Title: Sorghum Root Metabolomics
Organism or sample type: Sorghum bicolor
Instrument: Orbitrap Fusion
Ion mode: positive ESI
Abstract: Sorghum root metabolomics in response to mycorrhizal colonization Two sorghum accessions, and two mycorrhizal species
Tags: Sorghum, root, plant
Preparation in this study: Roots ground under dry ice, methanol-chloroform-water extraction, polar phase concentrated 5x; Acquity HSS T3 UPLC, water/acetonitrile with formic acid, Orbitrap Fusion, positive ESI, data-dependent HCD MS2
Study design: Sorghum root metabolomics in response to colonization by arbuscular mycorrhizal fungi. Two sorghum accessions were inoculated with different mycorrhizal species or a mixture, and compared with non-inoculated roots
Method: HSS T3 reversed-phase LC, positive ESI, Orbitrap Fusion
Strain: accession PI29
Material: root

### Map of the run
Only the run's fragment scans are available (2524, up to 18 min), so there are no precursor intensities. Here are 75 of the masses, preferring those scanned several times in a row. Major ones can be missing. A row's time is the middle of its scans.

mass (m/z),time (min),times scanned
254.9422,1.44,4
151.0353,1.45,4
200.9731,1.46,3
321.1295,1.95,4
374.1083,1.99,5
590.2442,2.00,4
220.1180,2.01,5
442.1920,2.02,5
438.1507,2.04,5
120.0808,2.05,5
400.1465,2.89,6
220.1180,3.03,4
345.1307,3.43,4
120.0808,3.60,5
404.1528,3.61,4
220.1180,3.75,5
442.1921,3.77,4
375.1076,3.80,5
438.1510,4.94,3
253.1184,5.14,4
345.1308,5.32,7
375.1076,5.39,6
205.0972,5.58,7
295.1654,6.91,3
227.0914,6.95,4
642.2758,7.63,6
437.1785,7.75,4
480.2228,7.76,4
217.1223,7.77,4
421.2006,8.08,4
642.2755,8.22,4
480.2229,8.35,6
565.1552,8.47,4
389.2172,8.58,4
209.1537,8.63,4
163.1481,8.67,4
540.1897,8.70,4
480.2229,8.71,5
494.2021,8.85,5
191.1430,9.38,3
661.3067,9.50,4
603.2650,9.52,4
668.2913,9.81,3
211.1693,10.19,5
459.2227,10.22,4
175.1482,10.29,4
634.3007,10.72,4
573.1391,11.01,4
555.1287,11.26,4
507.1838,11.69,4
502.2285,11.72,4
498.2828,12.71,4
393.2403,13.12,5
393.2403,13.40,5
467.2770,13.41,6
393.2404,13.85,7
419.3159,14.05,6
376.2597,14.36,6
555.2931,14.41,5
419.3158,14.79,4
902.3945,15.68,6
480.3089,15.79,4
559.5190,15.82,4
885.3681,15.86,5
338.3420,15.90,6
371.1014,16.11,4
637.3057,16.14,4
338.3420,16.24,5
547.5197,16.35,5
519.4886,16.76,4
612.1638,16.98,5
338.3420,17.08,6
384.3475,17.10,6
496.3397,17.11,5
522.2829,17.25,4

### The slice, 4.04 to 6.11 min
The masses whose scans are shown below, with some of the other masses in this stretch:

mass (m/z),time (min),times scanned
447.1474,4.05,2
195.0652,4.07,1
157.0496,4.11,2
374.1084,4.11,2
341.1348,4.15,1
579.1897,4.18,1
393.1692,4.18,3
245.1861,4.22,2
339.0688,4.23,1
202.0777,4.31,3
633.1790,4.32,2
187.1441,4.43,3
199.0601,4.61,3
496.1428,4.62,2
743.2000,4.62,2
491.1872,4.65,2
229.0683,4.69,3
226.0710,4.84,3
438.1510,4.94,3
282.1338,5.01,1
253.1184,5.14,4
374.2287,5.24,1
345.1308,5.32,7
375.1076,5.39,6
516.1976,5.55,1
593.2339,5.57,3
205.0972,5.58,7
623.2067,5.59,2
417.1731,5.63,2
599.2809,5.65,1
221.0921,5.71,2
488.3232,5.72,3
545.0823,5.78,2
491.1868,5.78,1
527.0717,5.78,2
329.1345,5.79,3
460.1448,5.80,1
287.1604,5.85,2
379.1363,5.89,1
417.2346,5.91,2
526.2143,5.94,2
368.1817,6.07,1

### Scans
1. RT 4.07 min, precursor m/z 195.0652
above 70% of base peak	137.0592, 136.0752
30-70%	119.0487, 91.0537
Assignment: Composition C10H11O4+; not identified further.
Peaks: 91.0537 = C7H7+; 119.0487 = C8H7O+ (loss of C2H4O3); 137.0592 = C8H9O2+ (loss of C2H2O2)

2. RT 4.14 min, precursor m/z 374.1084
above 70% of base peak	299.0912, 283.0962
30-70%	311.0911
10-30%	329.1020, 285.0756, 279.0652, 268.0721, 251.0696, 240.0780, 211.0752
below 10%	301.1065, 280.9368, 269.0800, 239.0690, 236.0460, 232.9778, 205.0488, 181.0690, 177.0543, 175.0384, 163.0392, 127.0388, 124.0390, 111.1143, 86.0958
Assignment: Composition C15H20NO10+; not identified further. A better scan would help confirm this. Some main peaks are unassigned, so the spectrum may be mixed.

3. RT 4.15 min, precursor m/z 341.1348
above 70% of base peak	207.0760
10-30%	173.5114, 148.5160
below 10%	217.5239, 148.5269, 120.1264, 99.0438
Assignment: Best ion formula, uncertain: C15H21N2O7+. A better scan would help confirm this.
Peaks: 99.0438 = C5H7O2+; 207.0760 = C10H11N2O3+

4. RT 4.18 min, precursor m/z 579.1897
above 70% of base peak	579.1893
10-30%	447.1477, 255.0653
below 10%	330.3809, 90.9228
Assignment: Best ion formula, uncertain: C22H36NaO16+.

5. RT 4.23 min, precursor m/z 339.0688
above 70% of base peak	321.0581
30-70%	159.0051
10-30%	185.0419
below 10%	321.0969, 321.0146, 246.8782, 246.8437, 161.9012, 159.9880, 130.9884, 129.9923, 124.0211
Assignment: Precursor loses H2O to 321.0581, C6H12O6 to 159.0051. No formula scored well. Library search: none.

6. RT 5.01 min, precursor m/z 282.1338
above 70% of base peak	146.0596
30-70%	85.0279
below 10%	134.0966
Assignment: C14H20NO5+; most likely C14H19NO5 as [M+H]+. No structure assigned.
Peaks: 85.0279 = C4H5O2+; 134.0966 = C9H12N+; 146.0596 = C9H8NO+

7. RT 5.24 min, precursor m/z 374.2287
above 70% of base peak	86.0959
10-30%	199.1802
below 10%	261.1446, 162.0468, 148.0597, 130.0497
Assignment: C17H32N3O6+; most likely C17H31N3O6 as [M+H]+. No structure assigned.
Peaks: 86.0959 = C5H12N+; 130.0497 = C5H8NO3+; 148.0597 = C5H10NO4+; 199.1802 = C11H23N2O+; 261.1446 = C11H21N2O5+
Chance of each structure for C17H31N3O6 [M+H]+: Ile-Ile-Glu, CCC(C)C(N)C(=O)NC(C(=O)NC(CCC(=O)O)C(=O)O)C(C)CC 6%; Leu-Leu-Glu, CC(C)CC(N)C(=O)NC(CC(C)C)C(=O)NC(CCC(=O)O)C(=O)O 6%; Ile-Leu-Glu, CCC(C)C(N)C(=O)NC(CC(C)C)C(=O)NC(CCC(=O)O)C(=O)O 5%; something else 83%

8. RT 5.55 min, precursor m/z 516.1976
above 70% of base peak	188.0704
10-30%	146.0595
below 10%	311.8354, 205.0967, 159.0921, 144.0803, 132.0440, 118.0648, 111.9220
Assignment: Tentative formulas, best first: C25H30N3O9+, score 0.56. If right, neutral C25H29N3O9, [M+H]+. Under C25H30N3O9+: peaks explained: 205.0967 C11H13N2O2+, 188.0704 C11H10NO2+, 146.0595 C9H8NO+, 118.0648 C8H8N+. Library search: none.

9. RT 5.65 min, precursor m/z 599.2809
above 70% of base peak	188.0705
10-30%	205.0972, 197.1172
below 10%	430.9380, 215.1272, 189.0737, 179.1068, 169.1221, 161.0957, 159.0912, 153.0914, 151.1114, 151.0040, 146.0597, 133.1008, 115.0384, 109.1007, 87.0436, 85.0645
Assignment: Low-mass fragments fit 169.1221 C10H17O2+, 133.1008 C10H13+. No formula scored well. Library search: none.

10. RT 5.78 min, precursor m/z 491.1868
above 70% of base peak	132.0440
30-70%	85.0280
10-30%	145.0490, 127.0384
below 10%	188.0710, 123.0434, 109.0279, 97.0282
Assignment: [M+NH4]+ of C20H27NO12; a weak lead is Proteacin, N#CC(OC1OC(CO)C(O)C(O)C1O)c1ccc(OC2OC(CO)C(O)C(O)C2O)cc1 or something close to it.
Peaks: 85.0280 = C4H5O2+; 97.0282 = C5H5O2+; 109.0279 = C6H5O2+; 123.0434 = C7H7O2+; 127.0384 = C6H7O3+; 132.0440 = C8H6NO+; 145.0490 = C6H9O4+
Chance of each structure for C20H27NO12 [M+NH4]+: Proteacin, N#CC(OC1OC(CO)C(O)C(O)C1O)c1ccc(OC2OC(CO)C(O)C(O)C2O)cc1 13%; Dhurrin 6'-glucoside, N#CC(OC1OC(COC2OC(CO)C(O)C(O)C2O)C(O)C(O)C1O)c1ccc(O)cc1 3%; something else 84%

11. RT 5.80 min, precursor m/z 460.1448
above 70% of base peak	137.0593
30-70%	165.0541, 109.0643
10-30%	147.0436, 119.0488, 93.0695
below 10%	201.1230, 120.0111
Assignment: Low-mass fragments fit 137.0593 C8H9O2+, 109.0643 C7H9O+, 93.0695 C7H9+. No formula scored well. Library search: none.

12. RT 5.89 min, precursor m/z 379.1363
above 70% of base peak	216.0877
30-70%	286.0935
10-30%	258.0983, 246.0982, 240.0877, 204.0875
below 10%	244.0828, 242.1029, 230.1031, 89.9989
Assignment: C15H19N6O6+; most likely C15H18N6O6 as [M+H]+. No structure assigned.
Peaks: 204.0875 = C9H10N5O+; 216.0877 = C10H10N5O+; 230.1031 = C11H12N5O+; 240.0877 = C12H10N5O+; 242.1029 = C12H12N5O+; 244.0828 = C11H10N5O2+; 246.0982 = C11H12N5O2+; 258.0983 = C12H12N5O2+
Chance of each structure for C15H18N6O6 [M+H]+: COC(=O)NC(C(=O)O)C(O)Cc1c(C)nc2n(C)c3nc[nH]c3c(=O)n12 (in silico) 22%; something else 78%

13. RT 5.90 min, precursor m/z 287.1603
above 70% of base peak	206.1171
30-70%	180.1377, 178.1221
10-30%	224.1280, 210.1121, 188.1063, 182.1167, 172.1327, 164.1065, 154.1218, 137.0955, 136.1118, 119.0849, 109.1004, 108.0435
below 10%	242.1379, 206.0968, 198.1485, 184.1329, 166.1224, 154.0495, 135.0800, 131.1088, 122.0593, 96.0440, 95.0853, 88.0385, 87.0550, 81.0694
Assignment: C13H23N2O5+; most likely C13H22N2O5 as [M+H]+. No structure assigned. Class: Carboxylic acids and derivatives.
Peaks: 81.0694 = C6H9+; 87.0550 = C3H7N2O+; 88.0385 = C3H6NO2+; 95.0853 = C7H11+; 96.0440 = C5H6NO+; 108.0435 = C6H6NO+; 109.1004 = C8H13+; 119.0849 = C9H11+; 122.0593 = C7H8NO+; 135.0800 = C9H11O+; 136.1118 = C9H14N+; 137.0955 = C9H13O+; 154.0495 = C7H8NO3+; 154.1218 = C9H16NO+; 164.1065 = C10H14NO+; 166.1224 = C10H16NO+; 172.1327 = C9H18NO2+; 178.1221 = C11H16NO+; 180.1377 = C11H18NO+; 182.1167 = C10H16NO2+; 184.1329 = C10H18NO2+; 188.1063 = C12H14NO+; 198.1485 = C11H20NO2+ (loss of C2H3NO3); 206.1171 = C12H16NO2+; 210.1121 = C11H16NO3+ (loss of C2H7NO2); 224.1280 = C12H18NO3+ (loss of CH5NO2); 242.1379 = C12H20NO4+ (loss of CH3NO)

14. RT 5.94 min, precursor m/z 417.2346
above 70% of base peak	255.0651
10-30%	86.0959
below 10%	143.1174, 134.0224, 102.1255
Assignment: Best ion formula, uncertain: C18H33N4O7+. Some main peaks are unassigned, so the spectrum may be mixed.

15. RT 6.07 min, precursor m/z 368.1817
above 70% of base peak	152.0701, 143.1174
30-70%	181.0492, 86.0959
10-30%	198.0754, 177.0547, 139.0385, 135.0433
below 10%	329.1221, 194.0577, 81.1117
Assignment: C17H26N3O6+; most likely C17H25N3O6 as [M+H]+. No structure assigned. Class: Carboxylic acids and derivatives.
Peaks: 86.0959 = C5H12N+; 135.0433 = C8H7O2+; 139.0385 = C7H7O3+; 143.1174 = C7H15N2O+; 152.0701 = C8H10NO2+; 177.0547 = C10H9O3+; 181.0492 = C9H9O4+; 198.0754 = C9H12NO4+
Chance of each structure for C17H25N3O6 [M+H]+: CC(C)CC(N)C(=O)NCC(=O)NC(Cc1ccc(O)c(O)c1)C(=O)O (in silico) 7%; CC(C)CC(NC(=O)CN)C(=O)NC(Cc1ccc(O)c(O)c1)C(=O)O (in silico) 5%; something else 88%

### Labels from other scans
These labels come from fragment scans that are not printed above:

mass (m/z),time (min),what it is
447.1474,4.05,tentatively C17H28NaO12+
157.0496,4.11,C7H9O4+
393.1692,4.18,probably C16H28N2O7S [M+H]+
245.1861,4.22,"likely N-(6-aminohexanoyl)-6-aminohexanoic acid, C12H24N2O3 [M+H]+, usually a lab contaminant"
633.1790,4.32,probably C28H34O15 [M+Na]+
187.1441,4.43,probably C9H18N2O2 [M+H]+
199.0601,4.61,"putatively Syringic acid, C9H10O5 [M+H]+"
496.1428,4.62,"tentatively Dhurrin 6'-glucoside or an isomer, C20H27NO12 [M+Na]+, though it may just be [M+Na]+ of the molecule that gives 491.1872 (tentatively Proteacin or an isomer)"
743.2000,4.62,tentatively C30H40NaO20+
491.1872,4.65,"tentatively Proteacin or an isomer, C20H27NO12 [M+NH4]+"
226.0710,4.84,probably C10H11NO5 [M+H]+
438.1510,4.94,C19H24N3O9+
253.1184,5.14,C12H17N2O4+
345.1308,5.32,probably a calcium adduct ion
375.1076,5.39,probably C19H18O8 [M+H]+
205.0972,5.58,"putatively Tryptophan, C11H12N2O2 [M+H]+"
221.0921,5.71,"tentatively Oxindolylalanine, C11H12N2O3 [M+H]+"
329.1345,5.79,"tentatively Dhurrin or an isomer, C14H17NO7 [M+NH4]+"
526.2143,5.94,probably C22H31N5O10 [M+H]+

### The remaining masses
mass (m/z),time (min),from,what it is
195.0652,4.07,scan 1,C10H11O4+
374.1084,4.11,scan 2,probably C15H20NO10+ (the spectrum may be mixed)
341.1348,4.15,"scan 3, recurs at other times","tentatively C15H21N2O7+ (perhaps background, or a peak's tail)"
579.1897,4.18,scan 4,tentatively C22H36NaO16+
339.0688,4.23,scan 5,unlabelled
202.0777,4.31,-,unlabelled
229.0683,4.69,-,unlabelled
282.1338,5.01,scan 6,probably C14H19NO5 [M+H]+
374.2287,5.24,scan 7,probably C17H31N3O6 [M+H]+
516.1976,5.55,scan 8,unlabelled
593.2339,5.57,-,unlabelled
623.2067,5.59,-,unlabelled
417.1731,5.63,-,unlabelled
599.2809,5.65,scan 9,unlabelled
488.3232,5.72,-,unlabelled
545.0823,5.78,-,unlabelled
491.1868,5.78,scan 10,"tentatively Proteacin or an isomer, C20H27NO12 [M+NH4]+"
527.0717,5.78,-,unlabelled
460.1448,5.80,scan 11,unlabelled
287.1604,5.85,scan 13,probably C13H22N2O5 [M+H]+
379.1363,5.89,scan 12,probably C15H18N6O6 [M+H]+
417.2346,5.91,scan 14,tentatively C18H33N4O7+ (the spectrum may be mixed)
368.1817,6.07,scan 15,probably C17H25N3O6 [M+H]+